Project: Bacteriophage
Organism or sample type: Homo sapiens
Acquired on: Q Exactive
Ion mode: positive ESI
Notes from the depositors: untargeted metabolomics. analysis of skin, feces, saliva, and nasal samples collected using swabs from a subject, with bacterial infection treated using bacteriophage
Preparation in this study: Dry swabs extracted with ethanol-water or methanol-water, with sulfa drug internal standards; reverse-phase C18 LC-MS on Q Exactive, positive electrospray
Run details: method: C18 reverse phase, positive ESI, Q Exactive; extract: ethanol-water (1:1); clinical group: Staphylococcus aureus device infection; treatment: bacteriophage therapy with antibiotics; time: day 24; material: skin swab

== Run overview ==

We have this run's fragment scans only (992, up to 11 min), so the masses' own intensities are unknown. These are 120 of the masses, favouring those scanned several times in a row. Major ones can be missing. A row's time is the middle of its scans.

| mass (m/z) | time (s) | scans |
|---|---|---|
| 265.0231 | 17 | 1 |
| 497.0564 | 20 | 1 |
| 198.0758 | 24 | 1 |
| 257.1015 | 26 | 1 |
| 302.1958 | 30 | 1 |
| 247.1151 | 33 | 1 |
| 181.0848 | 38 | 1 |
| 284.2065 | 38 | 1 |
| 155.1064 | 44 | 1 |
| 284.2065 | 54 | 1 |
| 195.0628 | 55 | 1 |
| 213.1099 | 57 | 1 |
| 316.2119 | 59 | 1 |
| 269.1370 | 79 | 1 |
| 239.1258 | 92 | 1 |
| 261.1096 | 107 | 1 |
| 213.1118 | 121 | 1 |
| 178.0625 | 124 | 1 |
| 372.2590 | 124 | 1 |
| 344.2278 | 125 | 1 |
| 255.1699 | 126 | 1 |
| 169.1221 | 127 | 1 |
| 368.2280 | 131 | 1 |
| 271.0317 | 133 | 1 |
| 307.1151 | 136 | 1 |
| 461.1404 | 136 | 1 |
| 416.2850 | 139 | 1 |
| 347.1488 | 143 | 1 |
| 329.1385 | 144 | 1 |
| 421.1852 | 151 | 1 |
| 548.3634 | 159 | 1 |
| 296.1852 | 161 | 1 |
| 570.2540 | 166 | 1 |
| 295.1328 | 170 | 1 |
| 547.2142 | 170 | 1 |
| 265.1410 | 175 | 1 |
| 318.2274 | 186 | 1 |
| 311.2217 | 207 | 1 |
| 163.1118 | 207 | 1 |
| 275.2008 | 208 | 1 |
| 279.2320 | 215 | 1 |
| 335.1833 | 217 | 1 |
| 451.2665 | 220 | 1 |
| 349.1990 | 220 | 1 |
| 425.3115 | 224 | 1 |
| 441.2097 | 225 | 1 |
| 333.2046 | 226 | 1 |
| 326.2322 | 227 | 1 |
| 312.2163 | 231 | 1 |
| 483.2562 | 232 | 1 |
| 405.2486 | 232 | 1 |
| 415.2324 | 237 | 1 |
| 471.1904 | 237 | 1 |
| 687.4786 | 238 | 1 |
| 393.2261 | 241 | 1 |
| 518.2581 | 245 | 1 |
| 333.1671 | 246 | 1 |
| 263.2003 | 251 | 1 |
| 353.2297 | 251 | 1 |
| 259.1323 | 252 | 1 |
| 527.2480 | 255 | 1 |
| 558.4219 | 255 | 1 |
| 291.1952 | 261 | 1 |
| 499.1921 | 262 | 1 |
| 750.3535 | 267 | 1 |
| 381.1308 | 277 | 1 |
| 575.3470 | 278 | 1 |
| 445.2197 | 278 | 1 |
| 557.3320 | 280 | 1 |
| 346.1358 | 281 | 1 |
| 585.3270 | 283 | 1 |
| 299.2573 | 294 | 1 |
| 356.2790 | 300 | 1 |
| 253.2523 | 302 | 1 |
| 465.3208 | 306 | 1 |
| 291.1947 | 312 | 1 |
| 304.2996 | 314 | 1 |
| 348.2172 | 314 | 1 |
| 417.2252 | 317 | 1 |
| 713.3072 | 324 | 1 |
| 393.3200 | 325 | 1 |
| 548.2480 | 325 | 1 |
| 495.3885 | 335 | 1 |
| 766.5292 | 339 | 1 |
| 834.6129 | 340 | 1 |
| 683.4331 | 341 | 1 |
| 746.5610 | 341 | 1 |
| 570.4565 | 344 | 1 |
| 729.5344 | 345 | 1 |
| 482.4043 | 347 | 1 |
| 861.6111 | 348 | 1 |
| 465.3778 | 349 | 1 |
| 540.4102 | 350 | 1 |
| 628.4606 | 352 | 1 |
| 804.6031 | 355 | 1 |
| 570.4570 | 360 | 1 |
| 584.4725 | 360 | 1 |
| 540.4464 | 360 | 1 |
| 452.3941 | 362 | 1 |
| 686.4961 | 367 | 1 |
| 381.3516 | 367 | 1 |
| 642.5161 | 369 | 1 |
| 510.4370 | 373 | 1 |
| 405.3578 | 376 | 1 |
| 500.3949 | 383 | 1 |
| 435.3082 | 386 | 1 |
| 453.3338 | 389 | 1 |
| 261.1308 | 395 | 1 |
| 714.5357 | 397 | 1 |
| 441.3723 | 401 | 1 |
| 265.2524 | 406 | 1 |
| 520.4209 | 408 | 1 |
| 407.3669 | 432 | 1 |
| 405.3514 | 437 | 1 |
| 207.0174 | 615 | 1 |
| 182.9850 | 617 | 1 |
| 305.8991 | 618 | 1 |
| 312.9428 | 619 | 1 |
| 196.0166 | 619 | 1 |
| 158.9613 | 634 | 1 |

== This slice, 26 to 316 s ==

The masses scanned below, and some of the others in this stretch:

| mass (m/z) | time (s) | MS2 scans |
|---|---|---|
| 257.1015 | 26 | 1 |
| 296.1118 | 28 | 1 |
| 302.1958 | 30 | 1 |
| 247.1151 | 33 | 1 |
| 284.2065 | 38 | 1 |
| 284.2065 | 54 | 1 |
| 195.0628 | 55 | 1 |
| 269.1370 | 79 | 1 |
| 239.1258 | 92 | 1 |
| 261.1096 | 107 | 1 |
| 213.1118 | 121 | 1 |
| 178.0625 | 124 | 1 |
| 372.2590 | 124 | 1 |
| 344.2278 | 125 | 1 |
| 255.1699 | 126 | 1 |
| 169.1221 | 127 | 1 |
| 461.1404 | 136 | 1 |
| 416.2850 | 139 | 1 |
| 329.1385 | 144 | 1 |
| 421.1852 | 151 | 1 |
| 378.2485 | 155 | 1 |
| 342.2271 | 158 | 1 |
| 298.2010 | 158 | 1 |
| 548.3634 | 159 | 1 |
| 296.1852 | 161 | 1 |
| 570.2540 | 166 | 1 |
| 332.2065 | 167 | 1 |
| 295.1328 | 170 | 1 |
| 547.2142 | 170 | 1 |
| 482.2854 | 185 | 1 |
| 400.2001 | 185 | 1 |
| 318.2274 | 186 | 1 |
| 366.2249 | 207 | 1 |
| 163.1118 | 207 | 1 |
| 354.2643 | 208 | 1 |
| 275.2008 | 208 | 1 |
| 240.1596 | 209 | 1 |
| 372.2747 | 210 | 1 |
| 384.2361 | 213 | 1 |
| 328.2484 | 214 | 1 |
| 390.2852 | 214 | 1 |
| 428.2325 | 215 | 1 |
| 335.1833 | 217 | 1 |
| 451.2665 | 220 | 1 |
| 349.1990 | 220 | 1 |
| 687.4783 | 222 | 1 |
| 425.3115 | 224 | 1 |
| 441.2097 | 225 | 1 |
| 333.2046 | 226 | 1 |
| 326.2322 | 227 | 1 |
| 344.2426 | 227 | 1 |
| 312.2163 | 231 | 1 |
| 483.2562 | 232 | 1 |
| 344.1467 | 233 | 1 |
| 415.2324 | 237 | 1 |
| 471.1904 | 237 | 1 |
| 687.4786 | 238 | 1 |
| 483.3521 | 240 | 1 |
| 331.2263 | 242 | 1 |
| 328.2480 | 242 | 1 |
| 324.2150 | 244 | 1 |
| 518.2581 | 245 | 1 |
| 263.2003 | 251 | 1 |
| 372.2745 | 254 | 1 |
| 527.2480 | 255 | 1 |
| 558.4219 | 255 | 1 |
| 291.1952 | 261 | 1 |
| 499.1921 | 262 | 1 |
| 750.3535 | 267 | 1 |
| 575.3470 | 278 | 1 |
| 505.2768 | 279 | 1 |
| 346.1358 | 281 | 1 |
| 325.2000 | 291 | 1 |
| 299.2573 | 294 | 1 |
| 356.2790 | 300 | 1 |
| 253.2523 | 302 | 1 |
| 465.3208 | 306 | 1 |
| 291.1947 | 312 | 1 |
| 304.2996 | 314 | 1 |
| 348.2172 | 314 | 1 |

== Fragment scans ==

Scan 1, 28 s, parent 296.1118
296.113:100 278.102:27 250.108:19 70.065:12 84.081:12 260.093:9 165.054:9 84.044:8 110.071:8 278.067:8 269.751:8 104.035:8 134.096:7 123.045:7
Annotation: Best ion formula, uncertain: C14H18NO6+.
Peaks:
m/z 70.065 C4H8N+
m/z 84.044 C4H6NO+
m/z 84.081 C5H10N+
m/z 104.035 C3H6NO3+
m/z 123.045 C7H7O2+
m/z 134.096 C9H12N+
m/z 165.054 C9H9O3+
m/z 278.102 C14H16NO5+ loss of H2O
m/z 296.113 precursor

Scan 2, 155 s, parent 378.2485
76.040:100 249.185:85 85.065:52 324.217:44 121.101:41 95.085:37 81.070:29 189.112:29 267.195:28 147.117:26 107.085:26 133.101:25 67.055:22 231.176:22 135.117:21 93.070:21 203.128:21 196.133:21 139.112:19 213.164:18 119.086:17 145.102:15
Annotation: Ion C18H36NO7+, likely [M+H]+ of C18H35NO7; structure open. Class: Carboxylic acids and derivatives.
Peaks:
m/z 67.055 C5H7+
m/z 76.040 C2H6NO2+
m/z 81.070 C6H9+
m/z 85.065 C5H9O+
m/z 93.070 C7H9+
m/z 95.085 C7H11+
m/z 107.085 C8H11+
m/z 119.086 C9H11+
m/z 121.101 C9H13+
m/z 133.101 C10H13+
m/z 135.117 C10H15+
m/z 139.112 C9H15O+
m/z 145.102 C11H13+
m/z 147.117 C11H15+
m/z 189.112 C9H17O4+
m/z 196.133 C11H18NO2+
m/z 203.128 C10H19O4+
m/z 213.164 C16H21+
m/z 249.185 C16H25O2+
m/z 267.195 C16H27O3+
m/z 324.217 C18H30NO4+ loss of 3 H2O

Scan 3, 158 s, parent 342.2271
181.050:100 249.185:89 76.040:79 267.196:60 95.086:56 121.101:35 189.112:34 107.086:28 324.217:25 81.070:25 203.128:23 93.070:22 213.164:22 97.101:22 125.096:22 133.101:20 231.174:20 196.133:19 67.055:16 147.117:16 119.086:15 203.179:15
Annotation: Elutes with scan 2, and the two masses fit one molecule, C18H35NO7, as [M+H]+ there and [M+H-2H2O]+ here. From this scan alone: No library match. No formula scored well. Mass differences fit H2O to 324.217, C2H5NO2 to 267.196. By mass alone: 147.117 C11H15+, 133.101 C10H13+, 125.096 C8H13O+, 121.101 C9H13+, 119.086 C9H11+, 107.086 C8H11+, 97.101 C7H13+, 95.086 C7H11+, 93.070 C7H9+, 81.070 C6H9+, 76.040 C2H6NO2+, 67.055 C5H7+.

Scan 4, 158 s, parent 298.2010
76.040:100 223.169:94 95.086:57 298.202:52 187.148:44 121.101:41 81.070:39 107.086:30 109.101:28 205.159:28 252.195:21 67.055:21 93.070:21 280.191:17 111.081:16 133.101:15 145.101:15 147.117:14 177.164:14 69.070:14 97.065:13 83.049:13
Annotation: Tentatively the lipid FA 14:2;O amide of glycine (C16H27NO4, [M+H]+).
Peaks:
m/z 67.055 C5H7+
m/z 69.070 C5H9+
m/z 76.040 C2H6NO2+
m/z 81.070 C6H9+
m/z 83.049 C5H7O+
m/z 93.070 C7H9+
m/z 95.086 C7H11+
m/z 97.065 C6H9O+
m/z 107.086 C8H11+
m/z 109.101 C8H13+
m/z 111.081 C7H11O+
m/z 121.101 C9H13+
m/z 133.101 C10H13+
m/z 145.101 C11H13+
m/z 147.117 C11H15+
m/z 177.164 C13H21+
m/z 187.148 C14H19+
m/z 205.159 C14H21O+ loss of C2H7NO3
m/z 223.169 C14H23O2+ loss of C2H5NO2
m/z 252.195 C15H26NO2+ loss of CH2O2
m/z 280.191 C16H26NO3+ loss of H2O
m/z 298.202 precursor

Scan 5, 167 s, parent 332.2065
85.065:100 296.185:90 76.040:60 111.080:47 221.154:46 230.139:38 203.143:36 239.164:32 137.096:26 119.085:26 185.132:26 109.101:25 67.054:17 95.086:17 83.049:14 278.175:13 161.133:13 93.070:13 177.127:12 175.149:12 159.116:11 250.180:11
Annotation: Ion C16H30NO6+, likely [M+H]+ of C16H29NO6; structure open.
Peaks:
m/z 67.054 C5H7+
m/z 76.040 C2H6NO2+
m/z 83.049 C5H7O+
m/z 85.065 C5H9O+
m/z 93.070 C7H9+
m/z 95.086 C7H11+
m/z 109.101 C8H13+
m/z 111.080 C7H11O+
m/z 119.085 C9H11+
m/z 137.096 C9H13O+
m/z 159.116 C12H15+
m/z 161.133 C12H17+
m/z 175.149 C13H19+
m/z 177.127 C12H17O+
m/z 185.132 C14H17+
m/z 203.143 C14H19O+
m/z 221.154 C14H21O2+
m/z 230.139 C11H20NO4+
m/z 239.164 C14H23O3+ loss of C2H7NO3
m/z 250.180 C15H24NO2+
m/z 278.175 C16H24NO3+ loss of 3 H2O
m/z 296.185 C16H26NO4+ loss of 2 H2O

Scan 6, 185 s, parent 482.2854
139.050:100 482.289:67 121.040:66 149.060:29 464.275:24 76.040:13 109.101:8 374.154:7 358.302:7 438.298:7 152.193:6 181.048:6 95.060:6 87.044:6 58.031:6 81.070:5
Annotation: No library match. Ranked ion formulas (unconfirmed): C24H40N3O7+, score 0.80. Top candidate: [M+H]+ of C24H39N3O7. Assuming C24H40N3O7+: fragment formulas: 464.275 C24H38N3O6+, 149.060 C9H9O2+, 139.050 C6H7N2O2+, 121.040 C6H5N2O+, 109.101 C8H13+, 95.060 C5H7N2+, 87.044 C4H7O2+, 81.070 C6H9+, 76.040 C2H6NO2+. Mass differences fit H2O to 464.275.

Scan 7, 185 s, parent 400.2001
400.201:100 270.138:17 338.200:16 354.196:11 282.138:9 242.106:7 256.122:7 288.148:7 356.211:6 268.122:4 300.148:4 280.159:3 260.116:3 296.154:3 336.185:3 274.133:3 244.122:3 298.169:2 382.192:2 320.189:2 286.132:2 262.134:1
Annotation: Reads as metal adduct ion.

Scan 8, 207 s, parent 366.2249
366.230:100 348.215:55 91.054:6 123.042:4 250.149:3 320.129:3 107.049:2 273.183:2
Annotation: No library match. Ranked ion formulas (unconfirmed): C18H33NNaO5+, score 0.71. Top candidate: [M+Na]+ of C18H33NO5. Assuming C18H33NNaO5+: peaks explained: 348.215 C18H31NNaO4+, 273.183 C16H26NaO2+, 123.042 C5H8NaO2+, 107.049 C7H7O+, 91.054 C7H7+. Mass differences fit H2O to 348.215.

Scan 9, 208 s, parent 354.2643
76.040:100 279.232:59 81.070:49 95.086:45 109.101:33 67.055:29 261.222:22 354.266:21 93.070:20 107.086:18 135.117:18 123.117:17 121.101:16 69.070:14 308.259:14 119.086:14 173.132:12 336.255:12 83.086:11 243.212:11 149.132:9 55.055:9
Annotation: Ion formula C20H36NO4+; adduct and structure open. Class: Carboxylic acids and derivatives.
Peaks:
m/z 55.055 C4H7+
m/z 67.055 C5H7+
m/z 69.070 C5H9+
m/z 76.040 C2H6NO2+
m/z 81.070 C6H9+
m/z 83.086 C6H11+
m/z 93.070 C7H9+
m/z 95.086 C7H11+
m/z 107.086 C8H11+
m/z 109.101 C8H13+
m/z 119.086 C9H11+
m/z 121.101 C9H13+
m/z 123.117 C9H15+
m/z 135.117 C10H15+
m/z 149.132 C11H17+
m/z 173.132 C13H17+
m/z 261.222 C18H29O+ loss of C2H7NO3
m/z 279.232 C18H31O2+ loss of C2H5NO2
m/z 308.259 C19H34NO2+ loss of CH2O2
m/z 354.266 precursor

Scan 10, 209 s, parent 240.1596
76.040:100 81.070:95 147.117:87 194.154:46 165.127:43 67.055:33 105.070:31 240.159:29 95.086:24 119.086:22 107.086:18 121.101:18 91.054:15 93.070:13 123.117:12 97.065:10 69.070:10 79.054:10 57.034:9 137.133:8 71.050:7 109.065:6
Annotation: Level 3: related to the [M+H-H2O]+ ion of 3-hydroxydecanoyl glycine, CCCCCCCC(O)CC(=O)NCC(=O)O, with +C (+12.0000 Da). (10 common, 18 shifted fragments) That gives C13H22NO3+. The formula is firmer than the structure.
Peaks:
m/z 57.034 C3H5O+
m/z 67.055 C5H7+
m/z 69.070 C5H9+
m/z 71.050 C4H7O+
m/z 76.040 C2H6NO2+
m/z 79.054 C6H7+
m/z 81.070 C6H9+
m/z 91.054 C7H7+
m/z 93.070 C7H9+
m/z 95.086 C7H11+
m/z 97.065 C6H9O+
m/z 105.070 C8H9+
m/z 107.086 C8H11+
m/z 109.065 C7H9O+
m/z 119.086 C9H11+
m/z 121.101 C9H13+
m/z 123.117 C9H15+
m/z 137.133 C10H17+
m/z 147.117 C11H15+ loss of C2H7NO3
m/z 165.127 C11H17O+ loss of C2H5NO2
m/z 194.154 C12H20NO+ loss of CH2O2
m/z 240.159 precursor

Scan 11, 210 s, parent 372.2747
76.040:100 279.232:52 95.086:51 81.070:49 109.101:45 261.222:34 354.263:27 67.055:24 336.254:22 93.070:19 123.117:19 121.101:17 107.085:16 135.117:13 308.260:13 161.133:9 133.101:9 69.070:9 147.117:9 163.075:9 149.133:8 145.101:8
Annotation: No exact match. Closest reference: 3-hydroxyhexadecanoyl glycine, CCCCCCCCCCCCCC(O)CC(=O)NCC(=O)O ([M+H]+ 330.2639), shifted by +42.0106 (+C2H2O). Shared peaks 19, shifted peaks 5. That gives C20H37NO5 ([M+H]+). The scaffold is a hypothesis.
Peaks:
m/z 67.055 C5H7+
m/z 69.070 C5H9+
m/z 76.040 C2H6NO2+
m/z 81.070 C6H9+
m/z 93.070 C7H9+
m/z 95.086 C7H11+
m/z 107.085 C8H11+
m/z 109.101 C8H13+
m/z 121.101 C9H13+
m/z 123.117 C9H15+
m/z 135.117 C10H15+
m/z 149.133 C11H17+
m/z 261.222 C18H29O+
m/z 279.232 C18H31O2+ loss of C2H7NO3
m/z 354.263 C20H36NO4+ loss of H2O

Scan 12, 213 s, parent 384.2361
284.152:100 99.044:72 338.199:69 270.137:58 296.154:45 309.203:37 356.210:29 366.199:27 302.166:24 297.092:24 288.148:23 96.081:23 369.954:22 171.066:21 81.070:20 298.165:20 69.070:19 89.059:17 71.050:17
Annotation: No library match. No formula scored well. By mass alone: 171.066 C8H11O4+, 99.044 C5H7O2+, 96.081 C6H10N+, 89.059 C4H9O2+, 81.070 C6H9+. Commonly read as 89.059 (polyethylene glycol unit), though other structures fit.

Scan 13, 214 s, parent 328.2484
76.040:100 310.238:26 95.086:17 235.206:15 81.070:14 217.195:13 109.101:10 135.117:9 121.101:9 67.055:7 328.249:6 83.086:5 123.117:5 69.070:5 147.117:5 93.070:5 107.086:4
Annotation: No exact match. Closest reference: 3-hydroxyhexadecanoyl glycine, CCCCCCCCCCCCCC(O)CC(=O)NCC(=O)O ([M+H]+ 330.2639), shifted by -2.0157 (-H2). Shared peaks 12, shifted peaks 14. Likely C18H33NO4, observed as [M+H]+. Reads as two fewer hydrogens (one more ring or double bond).
Peaks:
m/z 67.055 C5H7+
m/z 69.070 C5H9+
m/z 76.040 C2H6NO2+
m/z 81.070 C6H9+
m/z 83.086 C6H11+
m/z 93.070 C7H9+
m/z 95.086 C7H11+
m/z 107.086 C8H11+
m/z 109.101 C8H13+
m/z 121.101 C9H13+
m/z 123.117 C9H15+
m/z 135.117 C10H15+
m/z 147.117 C11H15+
m/z 217.195 C16H25+
m/z 235.206 C16H27O+ loss of C2H7NO3
m/z 310.238 C18H32NO3+ loss of H2O
m/z 328.249 precursor

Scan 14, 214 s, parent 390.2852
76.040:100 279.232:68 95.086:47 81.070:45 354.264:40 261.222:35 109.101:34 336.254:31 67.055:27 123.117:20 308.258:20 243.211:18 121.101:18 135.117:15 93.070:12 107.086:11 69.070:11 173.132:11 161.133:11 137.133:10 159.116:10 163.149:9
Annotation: Ion C20H40NO6+, likely [M+H]+ of C20H39NO6; structure open. Class: Carboxylic acids and derivatives.
Candidates for C20H39NO6 [M+H]+, with the chance of each:
O=C(O)CNC(=O)CCCCCCCC(O)C(O)CCCCCCCCO (in silico) (12%)
none of these (88%)
Peaks:
m/z 67.055 C5H7+
m/z 69.070 C5H9+
m/z 76.040 C2H6NO2+
m/z 81.070 C6H9+
m/z 93.070 C7H9+
m/z 95.086 C7H11+
m/z 107.086 C8H11+
m/z 109.101 C8H13+
m/z 121.101 C9H13+
m/z 123.117 C9H15+
m/z 135.117 C10H15+
m/z 137.133 C10H17+
m/z 159.116 C12H15+
m/z 161.133 C12H17+
m/z 163.149 C12H19+
m/z 173.132 C13H17+
m/z 243.211 C18H27+
m/z 261.222 C18H29O+
m/z 279.232 C18H31O2+
m/z 308.258 C19H34NO2+
m/z 336.254 C20H34NO3+ loss of 3 H2O
m/z 354.264 C20H36NO4+ loss of 2 H2O

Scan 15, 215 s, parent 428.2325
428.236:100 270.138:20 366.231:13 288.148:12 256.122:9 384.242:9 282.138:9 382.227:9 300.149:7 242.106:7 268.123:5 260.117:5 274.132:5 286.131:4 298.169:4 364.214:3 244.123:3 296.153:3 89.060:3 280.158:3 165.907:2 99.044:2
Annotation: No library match. Ranked ion formulas (unconfirmed): C18H40NO6P2+, score 0.14. Mass differences fit CO2 to 384.242, CH2O2 to 382.227. By mass alone: 99.044 C5H7O2+, 89.060 C4H9O2+.

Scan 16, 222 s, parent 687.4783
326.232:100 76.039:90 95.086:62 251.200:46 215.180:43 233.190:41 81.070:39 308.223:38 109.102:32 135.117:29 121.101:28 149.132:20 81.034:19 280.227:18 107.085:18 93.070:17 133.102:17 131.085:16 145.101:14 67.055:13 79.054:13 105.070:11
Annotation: Ion formula C36H67N2O10+; adduct and structure open. Class: Carboxylic acids and derivatives. Another ion of the same compound would help confirm this.
Peaks:
m/z 67.055 C5H7+
m/z 76.039 C2H6NO2+
m/z 79.054 C6H7+
m/z 81.034 C5H5O+
m/z 81.070 C6H9+
m/z 93.070 C7H9+
m/z 95.086 C7H11+
m/z 105.070 C8H9+
m/z 107.085 C8H11+
m/z 109.102 C8H13+
m/z 121.101 C9H13+
m/z 131.085 C10H11+
m/z 133.102 C10H13+
m/z 135.117 C10H15+
m/z 145.101 C11H13+
m/z 149.132 C11H17+
m/z 215.180 C16H23+
m/z 233.190 C16H25O+
m/z 251.200 C16H27O2+
m/z 280.227 C17H30NO2+
m/z 326.232 C18H32NO4+

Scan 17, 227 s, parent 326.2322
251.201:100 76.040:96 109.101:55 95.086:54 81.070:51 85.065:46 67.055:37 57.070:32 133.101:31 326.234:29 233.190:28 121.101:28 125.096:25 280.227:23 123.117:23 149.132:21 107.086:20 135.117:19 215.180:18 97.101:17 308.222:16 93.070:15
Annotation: Ion formula C18H32NO4+; adduct and structure open. Class: Carboxylic acids and derivatives.
Peaks:
m/z 57.070 C4H9+
m/z 67.055 C5H7+
m/z 76.040 C2H6NO2+
m/z 81.070 C6H9+
m/z 85.065 C5H9O+
m/z 93.070 C7H9+
m/z 95.086 C7H11+
m/z 97.101 C7H13+
m/z 107.086 C8H11+
m/z 109.101 C8H13+
m/z 121.101 C9H13+
m/z 123.117 C9H15+
m/z 125.096 C8H13O+
m/z 133.101 C10H13+
m/z 135.117 C10H15+
m/z 149.132 C11H17+
m/z 215.180 C16H23+
m/z 233.190 C16H25O+ loss of C2H7NO3
m/z 251.201 C16H27O2+ loss of C2H5NO2
m/z 280.227 C17H30NO2+ loss of CH2O2
m/z 308.222 C18H30NO3+ loss of H2O
m/z 326.234 precursor

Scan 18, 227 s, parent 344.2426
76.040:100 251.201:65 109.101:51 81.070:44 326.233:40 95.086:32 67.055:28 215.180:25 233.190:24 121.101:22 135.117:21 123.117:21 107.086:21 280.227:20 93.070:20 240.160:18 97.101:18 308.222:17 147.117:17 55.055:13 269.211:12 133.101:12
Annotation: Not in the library, but it fragments like 3-hydroxyhexadecanoyl glycine (CCCCCCCCCCCCCC(O)CC(=O)NCC(=O)O) offset by +13.9793 = +O -H2. (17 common, 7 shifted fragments) That gives C18H33NO5 ([M+H]+). Treat the relationship as a lead only.
Peaks:
m/z 55.055 C4H7+
m/z 67.055 C5H7+
m/z 76.040 C2H6NO2+
m/z 81.070 C6H9+
m/z 93.070 C7H9+
m/z 95.086 C7H11+
m/z 97.101 C7H13+
m/z 107.086 C8H11+
m/z 109.101 C8H13+
m/z 121.101 C9H13+
m/z 123.117 C9H15+
m/z 135.117 C10H15+
m/z 233.190 C16H25O+
m/z 251.201 C16H27O2+ loss of C2H7NO3
m/z 280.227 C17H30NO2+ loss of CH2O2 + H2O
m/z 326.233 C18H32NO4+ loss of H2O

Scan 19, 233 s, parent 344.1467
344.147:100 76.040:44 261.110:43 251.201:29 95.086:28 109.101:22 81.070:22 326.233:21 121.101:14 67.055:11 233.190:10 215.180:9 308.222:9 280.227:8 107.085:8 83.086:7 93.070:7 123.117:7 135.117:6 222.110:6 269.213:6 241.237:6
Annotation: Best ion formula, uncertain: C17H23NNaO5+.
Peaks:
m/z 67.055 C5H7+
m/z 76.040 C2H6NO2+
m/z 81.070 C6H9+
m/z 83.086 C6H11+
m/z 93.070 C7H9+
m/z 95.086 C7H11+
m/z 107.085 C8H11+
m/z 109.101 C8H13+
m/z 121.101 C9H13+
m/z 123.117 C9H15+
m/z 135.117 C10H15+
m/z 222.110 C10H17NNaO3+
m/z 261.110 C13H18NaO4+ loss of C4H5NO
m/z 344.147 precursor

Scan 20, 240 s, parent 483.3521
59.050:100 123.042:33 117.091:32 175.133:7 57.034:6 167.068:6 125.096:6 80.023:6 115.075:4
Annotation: [M+H]+ of C24H50O9, probably PPG (8), CC(O)COC(C)COC(C)COC(C)COC(C)COC(C)COC(C)COC(C)CO. Class: Organooxygen compounds.
Candidates for C24H50O9 [M+H]+, with the chance of each:
PPG (8), CC(O)COC(C)COC(C)COC(C)COC(C)COC(C)COC(C)COC(C)CO (86%)
none of these (14%)
Peaks:
m/z 57.034 C3H5O+
m/z 59.050 C3H7O+
m/z 115.075 C6H11O2+
m/z 117.091 C6H13O2+
m/z 125.096 C8H13O+
m/z 175.133 C9H19O3+

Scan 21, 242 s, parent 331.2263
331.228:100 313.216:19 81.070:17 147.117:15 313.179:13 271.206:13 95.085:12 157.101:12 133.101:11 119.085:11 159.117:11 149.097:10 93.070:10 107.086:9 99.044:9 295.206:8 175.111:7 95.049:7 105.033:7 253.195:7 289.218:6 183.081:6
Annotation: Ion formula C21H31O3+; adduct and structure open.
Peaks:
m/z 81.070 C6H9+
m/z 93.070 C7H9+
m/z 95.049 C6H7O+
m/z 95.085 C7H11+
m/z 99.044 C5H7O2+
m/z 105.033 C7H5O+
m/z 107.086 C8H11+
m/z 119.085 C9H11+
m/z 133.101 C10H13+
m/z 147.117 C11H15+
m/z 149.097 C10H13O+
m/z 157.101 C12H13+
m/z 159.117 C12H15+
m/z 175.111 C12H15O+
m/z 253.195 C19H25+ loss of C2H6O3
m/z 271.206 C19H27O+ loss of C2H4O2
m/z 295.206 C21H27O+ loss of 2 H2O
m/z 313.216 C21H29O2+ loss of H2O
m/z 331.228 precursor

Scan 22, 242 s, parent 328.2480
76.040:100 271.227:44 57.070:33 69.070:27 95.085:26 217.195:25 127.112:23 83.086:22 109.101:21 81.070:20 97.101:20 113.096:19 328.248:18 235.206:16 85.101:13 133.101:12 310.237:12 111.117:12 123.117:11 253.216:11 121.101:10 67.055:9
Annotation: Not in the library, but it fragments like 3-hydroxytetradecanoyl glycine (CCCCCCCCCCCC(O)CC(=O)NCC(=O)O) offset by +26.0157 = +C2H2. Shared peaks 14, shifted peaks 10. Formula C18H33NO4, [M+H]+. The link is tentative.
Peaks:
m/z 57.070 C4H9+
m/z 67.055 C5H7+
m/z 69.070 C5H9+
m/z 76.040 C2H6NO2+
m/z 81.070 C6H9+
m/z 83.086 C6H11+
m/z 85.101 C6H13+
m/z 95.085 C7H11+
m/z 97.101 C7H13+
m/z 109.101 C8H13+
m/z 111.117 C8H15+
m/z 113.096 C7H13O+
m/z 121.101 C9H13+
m/z 123.117 C9H15+
m/z 133.101 C10H13+
m/z 217.195 C16H25+
m/z 235.206 C16H27O+ loss of C2H7NO3
m/z 310.237 C18H32NO3+ loss of H2O
m/z 328.248 precursor

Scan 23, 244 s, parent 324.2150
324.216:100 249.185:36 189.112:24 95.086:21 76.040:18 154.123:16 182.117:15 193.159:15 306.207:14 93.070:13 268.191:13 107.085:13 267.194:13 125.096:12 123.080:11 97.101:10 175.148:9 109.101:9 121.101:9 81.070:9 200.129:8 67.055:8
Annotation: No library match. No formula scored well. By mass alone: 154.123 C9H16NO+, 125.096 C8H13O+, 123.080 C8H11O+, 121.101 C9H13+, 109.101 C8H13+, 107.085 C8H11+, 97.101 C7H13+, 95.086 C7H11+, 93.070 C7H9+, 81.070 C6H9+, 76.040 C2H6NO2+, 67.055 C5H7+.

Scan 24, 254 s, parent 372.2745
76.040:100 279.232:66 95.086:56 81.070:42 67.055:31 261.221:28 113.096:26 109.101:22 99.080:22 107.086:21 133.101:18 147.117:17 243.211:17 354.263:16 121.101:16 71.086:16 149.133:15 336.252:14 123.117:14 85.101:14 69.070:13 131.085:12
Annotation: Ion C20H38NO5+, likely [M+H]+ of C20H37NO5; structure open. Class: Carboxylic acids and derivatives.
Peaks:
m/z 67.055 C5H7+
m/z 69.070 C5H9+
m/z 71.086 C5H11+
m/z 76.040 C2H6NO2+
m/z 81.070 C6H9+
m/z 85.101 C6H13+
m/z 95.086 C7H11+
m/z 99.080 C6H11O+
m/z 107.086 C8H11+
m/z 109.101 C8H13+
m/z 113.096 C7H13O+
m/z 121.101 C9H13+
m/z 123.117 C9H15+
m/z 131.085 C10H11+
m/z 133.101 C10H13+
m/z 147.117 C11H15+
m/z 149.133 C11H17+
m/z 243.211 C18H27+
m/z 261.221 C18H29O+
m/z 279.232 C18H31O2+ loss of C2H7NO3
m/z 354.263 C20H36NO4+ loss of H2O

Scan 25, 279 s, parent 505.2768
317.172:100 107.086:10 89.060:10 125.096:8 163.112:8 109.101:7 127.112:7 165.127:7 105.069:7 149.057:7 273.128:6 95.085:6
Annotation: Ion C26H42NaO8+, likely [M+Na]+ of C26H42O8; structure open.
Peaks:
m/z 89.060 C4H9O2+
m/z 95.085 C7H11+
m/z 105.069 C8H9+
m/z 107.086 C8H11+
m/z 109.101 C8H13+
m/z 125.096 C8H13O+
m/z 127.112 C8H15O+
m/z 149.057 C7H10NaO2+
m/z 163.112 C11H15O+
m/z 165.127 C11H17O+
m/z 273.128 C20H17O+
m/z 317.172 C17H26NaO4+

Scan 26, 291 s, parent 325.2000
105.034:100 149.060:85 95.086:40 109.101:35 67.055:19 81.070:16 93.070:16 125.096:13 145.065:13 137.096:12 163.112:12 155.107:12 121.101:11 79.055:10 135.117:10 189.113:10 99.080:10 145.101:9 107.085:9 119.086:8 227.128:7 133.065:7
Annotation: Best ion formula, uncertain: C18H29O5+.
Peaks:
m/z 67.055 C5H7+
m/z 79.055 C6H7+
m/z 81.070 C6H9+
m/z 93.070 C7H9+
m/z 95.086 C7H11+
m/z 99.080 C6H11O+
m/z 105.034 C7H5O+
m/z 107.085 C8H11+
m/z 109.101 C8H13+
m/z 119.086 C9H11+
m/z 121.101 C9H13+
m/z 125.096 C8H13O+
m/z 133.065 C9H9O+
m/z 135.117 C10H15+
m/z 137.096 C9H13O+
m/z 145.065 C10H9O+
m/z 145.101 C11H13+
m/z 149.060 C9H9O2+
m/z 155.107 C9H15O2+
m/z 163.112 C11H15O+
m/z 189.113 C9H17O4+
m/z 227.128 C12H19O4+ loss of C6H10O

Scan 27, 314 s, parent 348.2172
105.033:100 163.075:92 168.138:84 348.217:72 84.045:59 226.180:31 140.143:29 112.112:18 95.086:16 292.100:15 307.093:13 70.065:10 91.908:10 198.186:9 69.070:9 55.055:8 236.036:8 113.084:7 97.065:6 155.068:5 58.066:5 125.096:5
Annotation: Ion formula C20H30NO4+; adduct and structure open. Class: Benzene and substituted derivatives.
Peaks:
m/z 55.055 C4H7+
m/z 58.066 C3H8N+
m/z 69.070 C5H9+
m/z 70.065 C4H8N+
m/z 84.045 C4H6NO+
m/z 95.086 C7H11+
m/z 97.065 C6H9O+
m/z 105.033 C7H5O+
m/z 112.112 C7H14N+
m/z 125.096 C8H13O+
m/z 140.143 C9H18N+
m/z 163.075 C10H11O2+
m/z 168.138 C10H18NO+
m/z 198.186 C12H24NO+
m/z 226.180 C13H24NO2+
m/z 348.217 precursor

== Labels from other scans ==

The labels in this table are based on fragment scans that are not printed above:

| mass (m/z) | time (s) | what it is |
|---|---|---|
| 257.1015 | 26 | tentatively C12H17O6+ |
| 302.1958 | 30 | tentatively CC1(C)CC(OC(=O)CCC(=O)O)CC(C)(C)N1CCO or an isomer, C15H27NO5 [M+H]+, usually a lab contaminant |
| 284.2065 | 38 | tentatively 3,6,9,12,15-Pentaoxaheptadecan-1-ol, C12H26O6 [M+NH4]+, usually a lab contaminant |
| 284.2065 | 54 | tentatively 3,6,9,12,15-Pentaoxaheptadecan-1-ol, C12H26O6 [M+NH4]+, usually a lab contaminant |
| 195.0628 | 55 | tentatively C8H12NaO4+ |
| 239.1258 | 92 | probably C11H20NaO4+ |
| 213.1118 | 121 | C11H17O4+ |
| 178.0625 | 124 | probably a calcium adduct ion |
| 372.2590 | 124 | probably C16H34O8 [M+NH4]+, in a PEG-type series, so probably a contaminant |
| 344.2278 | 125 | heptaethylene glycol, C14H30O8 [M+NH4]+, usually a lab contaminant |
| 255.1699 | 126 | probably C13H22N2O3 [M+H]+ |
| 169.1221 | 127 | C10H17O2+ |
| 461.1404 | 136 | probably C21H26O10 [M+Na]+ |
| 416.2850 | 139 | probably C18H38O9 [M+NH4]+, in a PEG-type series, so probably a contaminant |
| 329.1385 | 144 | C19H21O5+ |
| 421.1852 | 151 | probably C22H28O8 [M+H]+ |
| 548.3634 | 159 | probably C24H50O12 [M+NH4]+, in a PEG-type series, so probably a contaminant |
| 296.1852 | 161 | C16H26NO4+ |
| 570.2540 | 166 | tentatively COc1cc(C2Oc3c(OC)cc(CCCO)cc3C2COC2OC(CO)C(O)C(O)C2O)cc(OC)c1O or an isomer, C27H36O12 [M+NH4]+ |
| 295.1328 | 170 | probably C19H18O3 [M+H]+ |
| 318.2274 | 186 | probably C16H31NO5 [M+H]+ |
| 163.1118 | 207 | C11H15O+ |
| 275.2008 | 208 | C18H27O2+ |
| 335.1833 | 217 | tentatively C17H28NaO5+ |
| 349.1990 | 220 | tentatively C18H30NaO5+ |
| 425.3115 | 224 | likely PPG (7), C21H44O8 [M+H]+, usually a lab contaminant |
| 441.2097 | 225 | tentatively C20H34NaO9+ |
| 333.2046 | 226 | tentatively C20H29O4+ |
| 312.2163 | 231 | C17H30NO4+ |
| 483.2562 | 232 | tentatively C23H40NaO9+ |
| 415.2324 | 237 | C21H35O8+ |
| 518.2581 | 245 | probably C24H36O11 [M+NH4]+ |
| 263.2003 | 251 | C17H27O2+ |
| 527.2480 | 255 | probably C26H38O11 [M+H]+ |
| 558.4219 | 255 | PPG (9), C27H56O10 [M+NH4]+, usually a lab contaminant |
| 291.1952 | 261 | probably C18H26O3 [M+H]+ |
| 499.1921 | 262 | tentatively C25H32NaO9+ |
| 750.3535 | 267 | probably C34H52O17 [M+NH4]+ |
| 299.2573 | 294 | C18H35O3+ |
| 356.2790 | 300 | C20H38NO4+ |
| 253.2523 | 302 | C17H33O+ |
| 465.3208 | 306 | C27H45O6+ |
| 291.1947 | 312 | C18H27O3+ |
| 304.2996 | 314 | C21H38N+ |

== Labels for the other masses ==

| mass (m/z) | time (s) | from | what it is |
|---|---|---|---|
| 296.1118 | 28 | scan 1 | tentatively C14H18NO6+ |
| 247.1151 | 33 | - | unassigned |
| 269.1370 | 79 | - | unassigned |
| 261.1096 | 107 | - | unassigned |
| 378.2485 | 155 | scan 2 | probably C18H35NO7 [M+H]+ |
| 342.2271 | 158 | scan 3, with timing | probably [M+H-2H2O]+ of the molecule that gives 378.2485 (C18H35NO7) |
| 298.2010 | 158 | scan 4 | tentatively FA 14:2;O amide of glycine, C16H27NO4 [M+H]+ |
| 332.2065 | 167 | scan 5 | probably C16H29NO6 [M+H]+ |
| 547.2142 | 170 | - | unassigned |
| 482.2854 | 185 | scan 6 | unassigned |
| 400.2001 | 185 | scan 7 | probably a metal adduct ion |
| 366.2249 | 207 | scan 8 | unassigned |
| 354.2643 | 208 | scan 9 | C20H36NO4+ |
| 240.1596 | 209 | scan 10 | C13H22NO3+ |
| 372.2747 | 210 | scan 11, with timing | probably [M+H-H2O]+ of the molecule that gives 390.2852 (C20H39NO6) |
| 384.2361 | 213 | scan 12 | unassigned |
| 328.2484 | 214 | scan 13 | probably C18H33NO4 [M+H]+ |
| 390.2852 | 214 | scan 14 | probably C20H39NO6 [M+H]+ |
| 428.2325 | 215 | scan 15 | unassigned |
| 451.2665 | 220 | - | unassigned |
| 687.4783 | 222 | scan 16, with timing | probably [2M+H]+ of the molecule that gives 344.2426 (C18H33NO5) |
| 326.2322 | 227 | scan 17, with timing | probably [M+H-H2O]+ of the molecule that gives 344.2426 (C18H33NO5) |
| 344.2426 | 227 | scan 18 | probably C18H33NO5 [M+H]+ |
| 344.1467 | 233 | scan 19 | tentatively C17H23NNaO5+ |
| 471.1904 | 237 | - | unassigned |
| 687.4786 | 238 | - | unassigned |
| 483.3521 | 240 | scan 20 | likely PPG (8), C24H50O9 [M+H]+, usually a lab contaminant |
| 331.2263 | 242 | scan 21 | C21H31O3+ |
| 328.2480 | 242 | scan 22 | probably C18H33NO4 [M+H]+ |
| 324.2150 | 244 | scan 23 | unassigned |
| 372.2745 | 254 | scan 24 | probably C20H37NO5 [M+H]+ |
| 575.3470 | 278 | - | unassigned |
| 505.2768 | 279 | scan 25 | probably C26H42O8 [M+Na]+ |
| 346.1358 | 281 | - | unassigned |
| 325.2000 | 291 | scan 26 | tentatively C18H29O5+ |
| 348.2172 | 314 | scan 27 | C20H30NO4+ |

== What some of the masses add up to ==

- At 155 s, 2 masses probably come from one molecule, C18H35NO7: 378.2485 [M+H]+ and 342.2271 [M+H-2H2O]+.
- At 214 s, 2 masses probably come from one molecule, C20H39NO6: 390.2852 [M+H]+ and 372.2747 [M+H-H2O]+.
- At 227 s, 3 masses probably come from one molecule, C18H33NO5: 344.2426 [M+H]+, 326.2322 [M+H-H2O]+ and 687.4783 [2M+H]+.